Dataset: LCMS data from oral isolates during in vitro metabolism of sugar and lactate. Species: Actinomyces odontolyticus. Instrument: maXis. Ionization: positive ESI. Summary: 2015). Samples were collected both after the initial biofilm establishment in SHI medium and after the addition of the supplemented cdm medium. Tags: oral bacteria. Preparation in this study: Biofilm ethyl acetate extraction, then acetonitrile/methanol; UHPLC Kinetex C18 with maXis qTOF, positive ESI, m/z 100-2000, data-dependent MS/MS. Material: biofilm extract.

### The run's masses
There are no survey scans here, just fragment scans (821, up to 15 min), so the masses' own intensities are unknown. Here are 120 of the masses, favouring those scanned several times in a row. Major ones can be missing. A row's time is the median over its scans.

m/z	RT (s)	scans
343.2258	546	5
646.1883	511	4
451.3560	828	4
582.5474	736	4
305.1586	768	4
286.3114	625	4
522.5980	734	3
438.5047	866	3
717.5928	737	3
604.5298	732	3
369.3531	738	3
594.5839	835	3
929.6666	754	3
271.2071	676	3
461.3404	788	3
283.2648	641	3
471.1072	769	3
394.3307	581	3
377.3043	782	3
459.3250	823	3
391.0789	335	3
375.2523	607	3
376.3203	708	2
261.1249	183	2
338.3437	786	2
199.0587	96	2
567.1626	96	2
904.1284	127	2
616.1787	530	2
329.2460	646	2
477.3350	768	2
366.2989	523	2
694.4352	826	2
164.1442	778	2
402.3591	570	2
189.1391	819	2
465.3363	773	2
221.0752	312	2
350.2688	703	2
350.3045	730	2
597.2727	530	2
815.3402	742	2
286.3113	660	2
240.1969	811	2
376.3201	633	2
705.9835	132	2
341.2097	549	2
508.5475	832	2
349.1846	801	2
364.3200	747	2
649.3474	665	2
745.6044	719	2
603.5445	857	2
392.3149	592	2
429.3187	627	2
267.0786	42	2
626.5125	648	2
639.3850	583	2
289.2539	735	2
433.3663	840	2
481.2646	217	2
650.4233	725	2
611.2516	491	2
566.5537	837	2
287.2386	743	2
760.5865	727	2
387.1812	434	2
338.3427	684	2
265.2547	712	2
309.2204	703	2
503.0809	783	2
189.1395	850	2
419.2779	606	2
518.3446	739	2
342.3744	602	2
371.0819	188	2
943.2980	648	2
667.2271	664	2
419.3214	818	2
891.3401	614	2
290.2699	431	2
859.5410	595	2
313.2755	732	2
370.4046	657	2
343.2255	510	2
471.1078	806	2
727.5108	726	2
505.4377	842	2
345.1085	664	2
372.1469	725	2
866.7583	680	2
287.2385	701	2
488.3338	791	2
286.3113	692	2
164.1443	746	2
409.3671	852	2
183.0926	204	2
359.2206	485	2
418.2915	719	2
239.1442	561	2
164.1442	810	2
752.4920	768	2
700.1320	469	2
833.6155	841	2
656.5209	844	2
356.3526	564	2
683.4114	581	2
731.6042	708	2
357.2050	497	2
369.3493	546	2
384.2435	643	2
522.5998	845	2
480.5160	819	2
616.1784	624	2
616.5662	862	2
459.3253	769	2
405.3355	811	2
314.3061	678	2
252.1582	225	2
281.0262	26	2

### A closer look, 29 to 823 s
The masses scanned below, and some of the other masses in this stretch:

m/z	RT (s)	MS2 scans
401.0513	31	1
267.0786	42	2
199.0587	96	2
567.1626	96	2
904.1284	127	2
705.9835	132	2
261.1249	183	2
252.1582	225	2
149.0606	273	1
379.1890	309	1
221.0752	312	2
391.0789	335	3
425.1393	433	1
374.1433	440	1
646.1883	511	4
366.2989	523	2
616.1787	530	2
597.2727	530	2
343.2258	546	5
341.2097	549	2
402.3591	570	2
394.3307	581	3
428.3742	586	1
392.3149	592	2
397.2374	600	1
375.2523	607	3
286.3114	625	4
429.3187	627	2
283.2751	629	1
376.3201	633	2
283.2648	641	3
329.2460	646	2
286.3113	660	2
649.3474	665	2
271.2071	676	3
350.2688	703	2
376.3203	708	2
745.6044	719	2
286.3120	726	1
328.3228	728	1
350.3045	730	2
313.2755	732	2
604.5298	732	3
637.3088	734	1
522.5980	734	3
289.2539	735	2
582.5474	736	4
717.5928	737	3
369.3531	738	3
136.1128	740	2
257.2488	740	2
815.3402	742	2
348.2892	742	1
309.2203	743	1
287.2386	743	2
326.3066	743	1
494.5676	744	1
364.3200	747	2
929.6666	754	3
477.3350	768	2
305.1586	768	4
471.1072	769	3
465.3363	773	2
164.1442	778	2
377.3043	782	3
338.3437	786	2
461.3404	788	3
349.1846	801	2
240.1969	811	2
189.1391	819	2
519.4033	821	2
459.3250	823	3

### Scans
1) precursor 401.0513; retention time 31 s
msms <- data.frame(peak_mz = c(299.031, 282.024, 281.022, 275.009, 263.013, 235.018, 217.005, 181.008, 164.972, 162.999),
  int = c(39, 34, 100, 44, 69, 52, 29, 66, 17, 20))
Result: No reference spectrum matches. Formula candidates: C11H19N2O10P2+, score 0.17.

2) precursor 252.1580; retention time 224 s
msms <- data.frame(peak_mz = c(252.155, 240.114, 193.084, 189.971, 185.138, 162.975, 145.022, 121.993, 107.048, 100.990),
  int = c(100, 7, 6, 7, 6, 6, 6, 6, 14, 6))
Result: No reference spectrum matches. No confident formula. Losses from the precursor: C3H9N to 193.084.

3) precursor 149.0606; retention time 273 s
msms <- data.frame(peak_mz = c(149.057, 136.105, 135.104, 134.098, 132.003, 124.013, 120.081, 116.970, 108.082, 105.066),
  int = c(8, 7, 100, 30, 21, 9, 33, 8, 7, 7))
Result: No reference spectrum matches. No confident formula.

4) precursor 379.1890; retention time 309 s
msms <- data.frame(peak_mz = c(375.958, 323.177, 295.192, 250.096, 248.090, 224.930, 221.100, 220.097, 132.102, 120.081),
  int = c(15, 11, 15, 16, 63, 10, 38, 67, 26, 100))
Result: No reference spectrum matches. Formula candidates: C19H27N2O6+, score 0.10.

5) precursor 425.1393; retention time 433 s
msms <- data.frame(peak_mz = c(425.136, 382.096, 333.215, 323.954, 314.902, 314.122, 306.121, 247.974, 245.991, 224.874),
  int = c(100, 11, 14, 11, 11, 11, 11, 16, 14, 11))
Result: Ion formula probably C22H26KO6+. This ion alone may not settle the call.

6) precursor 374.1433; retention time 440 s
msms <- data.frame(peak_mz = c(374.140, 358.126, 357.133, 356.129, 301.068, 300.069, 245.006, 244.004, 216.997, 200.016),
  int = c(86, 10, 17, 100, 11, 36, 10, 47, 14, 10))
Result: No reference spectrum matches. Formula candidates: C20H21FNO5+, score 0.08. Losses from the precursor: H2O to 356.129.

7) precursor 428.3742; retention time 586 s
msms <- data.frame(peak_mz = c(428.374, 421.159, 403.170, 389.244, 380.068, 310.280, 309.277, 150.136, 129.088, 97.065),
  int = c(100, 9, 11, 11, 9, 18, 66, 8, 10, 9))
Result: Ion formula probably C25H50NO4+.

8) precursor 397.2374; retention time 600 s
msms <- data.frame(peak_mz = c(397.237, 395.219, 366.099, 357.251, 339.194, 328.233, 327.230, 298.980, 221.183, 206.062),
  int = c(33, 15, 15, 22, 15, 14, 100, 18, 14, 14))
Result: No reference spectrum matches. No confident formula.

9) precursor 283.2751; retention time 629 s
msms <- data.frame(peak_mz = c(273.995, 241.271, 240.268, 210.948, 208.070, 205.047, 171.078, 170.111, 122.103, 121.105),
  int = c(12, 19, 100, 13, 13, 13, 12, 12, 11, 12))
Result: Ion formula probably C17H35N2O+. Some main peaks are unassigned, so the spectrum may be mixed.

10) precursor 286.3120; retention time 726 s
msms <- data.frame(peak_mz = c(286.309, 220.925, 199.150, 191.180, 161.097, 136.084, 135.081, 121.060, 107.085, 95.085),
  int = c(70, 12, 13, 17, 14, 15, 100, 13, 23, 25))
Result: Ion formula probably C18H40NO+. A better scan would help confirm this.

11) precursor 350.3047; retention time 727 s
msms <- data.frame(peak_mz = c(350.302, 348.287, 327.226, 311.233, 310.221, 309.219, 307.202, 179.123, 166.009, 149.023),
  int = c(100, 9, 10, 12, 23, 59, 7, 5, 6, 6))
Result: Ion formula probably C22H40NO2+. A better scan would help confirm this.

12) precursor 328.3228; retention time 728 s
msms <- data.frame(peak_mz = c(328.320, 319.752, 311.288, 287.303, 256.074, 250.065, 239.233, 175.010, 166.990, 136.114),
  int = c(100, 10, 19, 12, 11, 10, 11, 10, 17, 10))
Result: Ion formula probably C20H42NO2+.

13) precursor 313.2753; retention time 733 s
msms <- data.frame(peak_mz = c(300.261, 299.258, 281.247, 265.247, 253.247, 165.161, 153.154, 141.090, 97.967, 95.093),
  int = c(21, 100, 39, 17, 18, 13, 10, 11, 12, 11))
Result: Ion formula probably C19H37O3+.
Candidates for C19H36O3 [M+H]+, with the chance of each:
methyl 8-(5-hexyloxolan-2-yl)octanoate, CCCCCCC1CCC(CCCCCCCC(=O)OC)O1 (0.08)
methyl 7-oxooctadecanoate, CCCCCCCCCCCC(=O)CCCCCC(=O)OC (0.07)
Methyl 10-oxooctadecanoate, CCCCCCCCC(=O)CCCCCCCCC(=O)OC (0.06)
Octadecanoic acid, 8-oxo-, methyl ester, CCCCCCCCCCC(=O)CCCCCCC(=O)OC (0.04)
Methyl 12-oxooctadecanoate, CCCCCCC(=O)CCCCCCCCCCC(=O)OC (0.03)
something else (0.72)
Peak formulas, by exact mass:
299.258 C18H35O3+ loss of CH2
281.247 C18H33O2+ loss of CH4O
141.090 C8H13O2+ loss of C11H24O

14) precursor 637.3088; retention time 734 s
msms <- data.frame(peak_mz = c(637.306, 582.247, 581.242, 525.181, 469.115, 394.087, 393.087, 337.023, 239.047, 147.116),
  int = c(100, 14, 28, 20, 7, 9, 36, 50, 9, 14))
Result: Ion formula probably C33H51O8P2+.
Candidates for C33H50O8P2 [M+H]+, with the chance of each:
CC(C)(C)c1ccc(OP2(=O)OCC3(CO2)COP(=O)(Oc2ccc(C(C)(C)C)cc2C(C)(C)C)OC3)c(C(C)(C)C)c1 (0.47)
something else (0.53)
Peak formulas, by exact mass:
637.306 precursor
581.242 C29H43O8P2+ loss of C4H8
525.181 C25H35O8P2+ loss of C8H16
469.115 C21H27O8P2+ loss of C12H24
393.087 C15H23O8P2+
147.116 C11H15+

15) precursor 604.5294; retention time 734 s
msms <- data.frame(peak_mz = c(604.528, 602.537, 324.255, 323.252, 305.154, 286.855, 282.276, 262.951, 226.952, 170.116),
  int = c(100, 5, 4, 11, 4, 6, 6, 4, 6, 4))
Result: Ion formula probably C36H71NNaO4+. This ion alone may not settle the call.

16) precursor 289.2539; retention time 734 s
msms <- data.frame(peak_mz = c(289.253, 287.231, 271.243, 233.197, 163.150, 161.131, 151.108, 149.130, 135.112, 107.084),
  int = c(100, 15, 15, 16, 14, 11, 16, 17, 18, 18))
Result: Ion formula C20H33O+; adduct and structure open.

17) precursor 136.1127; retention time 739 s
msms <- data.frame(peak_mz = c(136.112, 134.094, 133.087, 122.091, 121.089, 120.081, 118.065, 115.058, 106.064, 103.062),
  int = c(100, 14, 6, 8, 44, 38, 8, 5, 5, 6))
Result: Ion formula C9H14N+; adduct and structure open. A better scan would help confirm this.
Peak formulas, by exact mass:
136.112 precursor
120.081 C8H10N+ loss of CH4
106.064 C7H8N+ loss of C2H6

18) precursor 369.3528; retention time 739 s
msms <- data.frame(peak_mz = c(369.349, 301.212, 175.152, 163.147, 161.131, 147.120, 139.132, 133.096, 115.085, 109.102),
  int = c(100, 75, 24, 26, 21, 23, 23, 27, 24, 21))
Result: Ion formula probably C27H45+. Some main peaks are unassigned, so the spectrum may be mixed.

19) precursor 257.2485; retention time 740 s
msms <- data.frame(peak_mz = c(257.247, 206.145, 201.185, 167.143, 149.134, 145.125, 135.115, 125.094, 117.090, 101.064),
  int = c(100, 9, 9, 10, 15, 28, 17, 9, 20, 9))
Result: Ion formula C16H33O2+; adduct and structure open.

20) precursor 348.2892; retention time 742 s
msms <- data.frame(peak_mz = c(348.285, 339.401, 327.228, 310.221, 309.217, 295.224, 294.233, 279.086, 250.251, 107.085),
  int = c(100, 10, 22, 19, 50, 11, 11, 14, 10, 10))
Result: Ion formula probably C20H39NNaO2+. This ion alone may not settle the call.

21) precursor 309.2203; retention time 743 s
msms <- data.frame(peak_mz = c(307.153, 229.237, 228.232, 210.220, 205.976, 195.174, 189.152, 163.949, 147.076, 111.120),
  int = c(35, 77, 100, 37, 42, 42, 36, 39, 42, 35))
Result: Ion formula C20H30NaO+; adduct and structure open. This ion alone may not settle the call. Some main peaks are unassigned, so the spectrum may be mixed.

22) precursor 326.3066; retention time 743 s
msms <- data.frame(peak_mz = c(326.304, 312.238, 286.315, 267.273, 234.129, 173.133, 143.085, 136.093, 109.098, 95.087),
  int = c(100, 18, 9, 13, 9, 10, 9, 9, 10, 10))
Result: Ion formula probably C20H40NO2+.

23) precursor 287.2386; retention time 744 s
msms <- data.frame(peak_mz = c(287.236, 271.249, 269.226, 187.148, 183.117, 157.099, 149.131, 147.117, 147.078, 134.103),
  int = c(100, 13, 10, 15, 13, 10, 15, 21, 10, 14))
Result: Ion formula C20H31O+; adduct and structure open.

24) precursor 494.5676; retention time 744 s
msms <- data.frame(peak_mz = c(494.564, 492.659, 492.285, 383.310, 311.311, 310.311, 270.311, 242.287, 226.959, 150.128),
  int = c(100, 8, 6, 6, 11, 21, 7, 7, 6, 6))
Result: Ion formula probably C34H72N+. A better scan would help confirm this.

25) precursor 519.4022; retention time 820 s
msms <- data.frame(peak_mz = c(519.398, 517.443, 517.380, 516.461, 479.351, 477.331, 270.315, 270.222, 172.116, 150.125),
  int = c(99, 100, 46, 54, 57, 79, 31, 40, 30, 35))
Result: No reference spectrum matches. No confident formula.

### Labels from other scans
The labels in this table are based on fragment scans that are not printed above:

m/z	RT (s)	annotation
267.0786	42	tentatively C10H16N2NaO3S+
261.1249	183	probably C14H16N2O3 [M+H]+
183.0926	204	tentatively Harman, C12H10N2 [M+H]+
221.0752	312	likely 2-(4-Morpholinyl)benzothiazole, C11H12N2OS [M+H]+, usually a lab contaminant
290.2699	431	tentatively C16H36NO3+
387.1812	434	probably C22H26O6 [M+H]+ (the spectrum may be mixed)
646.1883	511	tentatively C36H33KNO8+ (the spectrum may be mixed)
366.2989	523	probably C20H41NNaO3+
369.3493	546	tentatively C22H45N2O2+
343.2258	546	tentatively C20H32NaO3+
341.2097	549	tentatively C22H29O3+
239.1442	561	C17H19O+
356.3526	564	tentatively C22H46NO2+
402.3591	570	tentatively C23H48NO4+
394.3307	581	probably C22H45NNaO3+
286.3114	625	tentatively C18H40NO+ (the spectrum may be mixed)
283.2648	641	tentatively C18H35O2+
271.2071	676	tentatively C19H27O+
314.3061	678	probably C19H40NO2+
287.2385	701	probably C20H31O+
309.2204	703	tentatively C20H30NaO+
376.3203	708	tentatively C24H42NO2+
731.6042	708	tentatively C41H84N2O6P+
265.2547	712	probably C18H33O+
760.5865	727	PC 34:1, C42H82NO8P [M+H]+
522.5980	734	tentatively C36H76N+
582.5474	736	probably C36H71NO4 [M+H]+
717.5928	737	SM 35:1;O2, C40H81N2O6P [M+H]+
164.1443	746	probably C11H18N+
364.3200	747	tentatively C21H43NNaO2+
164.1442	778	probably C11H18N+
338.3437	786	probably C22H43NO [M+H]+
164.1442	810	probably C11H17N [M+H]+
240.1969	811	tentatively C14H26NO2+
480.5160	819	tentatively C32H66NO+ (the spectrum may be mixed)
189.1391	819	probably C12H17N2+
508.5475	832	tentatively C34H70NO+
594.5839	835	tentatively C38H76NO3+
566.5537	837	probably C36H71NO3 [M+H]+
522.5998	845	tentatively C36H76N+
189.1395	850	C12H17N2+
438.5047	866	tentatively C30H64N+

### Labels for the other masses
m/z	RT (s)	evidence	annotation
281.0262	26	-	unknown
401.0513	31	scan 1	unknown
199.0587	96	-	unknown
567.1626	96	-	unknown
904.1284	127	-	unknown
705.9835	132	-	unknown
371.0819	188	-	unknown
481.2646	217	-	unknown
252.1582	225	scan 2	unknown
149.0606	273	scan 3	unknown
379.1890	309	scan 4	unknown
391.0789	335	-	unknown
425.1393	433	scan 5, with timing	probably [M+K]+ of the molecule that gives 387.1812 (C22H26O6)
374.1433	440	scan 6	unknown
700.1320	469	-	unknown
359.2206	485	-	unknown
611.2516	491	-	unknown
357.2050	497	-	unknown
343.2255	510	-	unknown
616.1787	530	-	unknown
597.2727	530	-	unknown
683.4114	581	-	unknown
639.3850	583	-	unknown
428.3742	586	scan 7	tentatively C25H50NO4+
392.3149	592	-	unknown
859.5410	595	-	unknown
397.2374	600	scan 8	unknown
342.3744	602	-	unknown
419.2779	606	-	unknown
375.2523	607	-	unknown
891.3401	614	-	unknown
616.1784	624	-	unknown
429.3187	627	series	likely an ethoxylated polymer, one of a series with steps of C2H4O
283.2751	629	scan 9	tentatively C17H35N2O+ (the spectrum may be mixed)
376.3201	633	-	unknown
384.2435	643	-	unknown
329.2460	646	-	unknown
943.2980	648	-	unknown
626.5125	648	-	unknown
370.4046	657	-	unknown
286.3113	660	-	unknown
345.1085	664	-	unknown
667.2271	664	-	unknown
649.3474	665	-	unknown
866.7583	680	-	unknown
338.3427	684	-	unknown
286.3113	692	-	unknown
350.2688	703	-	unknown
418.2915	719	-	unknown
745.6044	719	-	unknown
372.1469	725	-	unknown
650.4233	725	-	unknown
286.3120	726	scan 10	tentatively C18H40NO+
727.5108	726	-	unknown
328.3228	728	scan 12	tentatively C20H42NO2+
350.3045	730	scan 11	tentatively C22H40NO2+
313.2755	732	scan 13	tentatively C19H37O3+
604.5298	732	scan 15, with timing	probably [M+Na]+ of the molecule that gives 582.5474 (C36H71NO4)
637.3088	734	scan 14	tentatively C33H51O8P2+
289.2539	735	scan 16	probably C20H33O+
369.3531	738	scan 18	tentatively C27H45+ (the spectrum may be mixed)
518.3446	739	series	likely an ethoxylated polymer, one of a series with steps of C2H4O
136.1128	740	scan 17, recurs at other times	probably C9H14N+ (perhaps background, or a peak's tail)
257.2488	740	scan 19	probably C16H33O2+
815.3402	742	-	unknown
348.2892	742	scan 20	tentatively C20H39NNaO2+
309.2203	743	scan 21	probably C20H30NaO+ (the spectrum may be mixed)
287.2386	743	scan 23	probably C20H31O+
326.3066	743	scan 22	tentatively C20H40NO2+
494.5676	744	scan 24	tentatively C34H72N+
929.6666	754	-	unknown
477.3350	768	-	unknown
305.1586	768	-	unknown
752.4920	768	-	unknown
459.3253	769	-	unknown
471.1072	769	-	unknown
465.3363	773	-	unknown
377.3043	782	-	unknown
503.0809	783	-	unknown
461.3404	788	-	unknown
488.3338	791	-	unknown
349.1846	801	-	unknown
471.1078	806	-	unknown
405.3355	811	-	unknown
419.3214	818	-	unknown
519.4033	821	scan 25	unknown
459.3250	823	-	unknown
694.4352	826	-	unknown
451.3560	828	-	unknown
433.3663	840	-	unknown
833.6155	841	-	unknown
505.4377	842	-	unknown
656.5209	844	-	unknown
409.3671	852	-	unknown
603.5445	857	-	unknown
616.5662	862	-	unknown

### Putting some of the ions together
- At 434 s, 2 masses probably come from one molecule, C22H26O6: 387.1812 [M+H]+ and 425.1393 [M+K]+.
- At 736 s, 2 masses probably come from one molecule, C36H71NO4: 582.5474 [M+H]+ and 604.5298 [M+Na]+.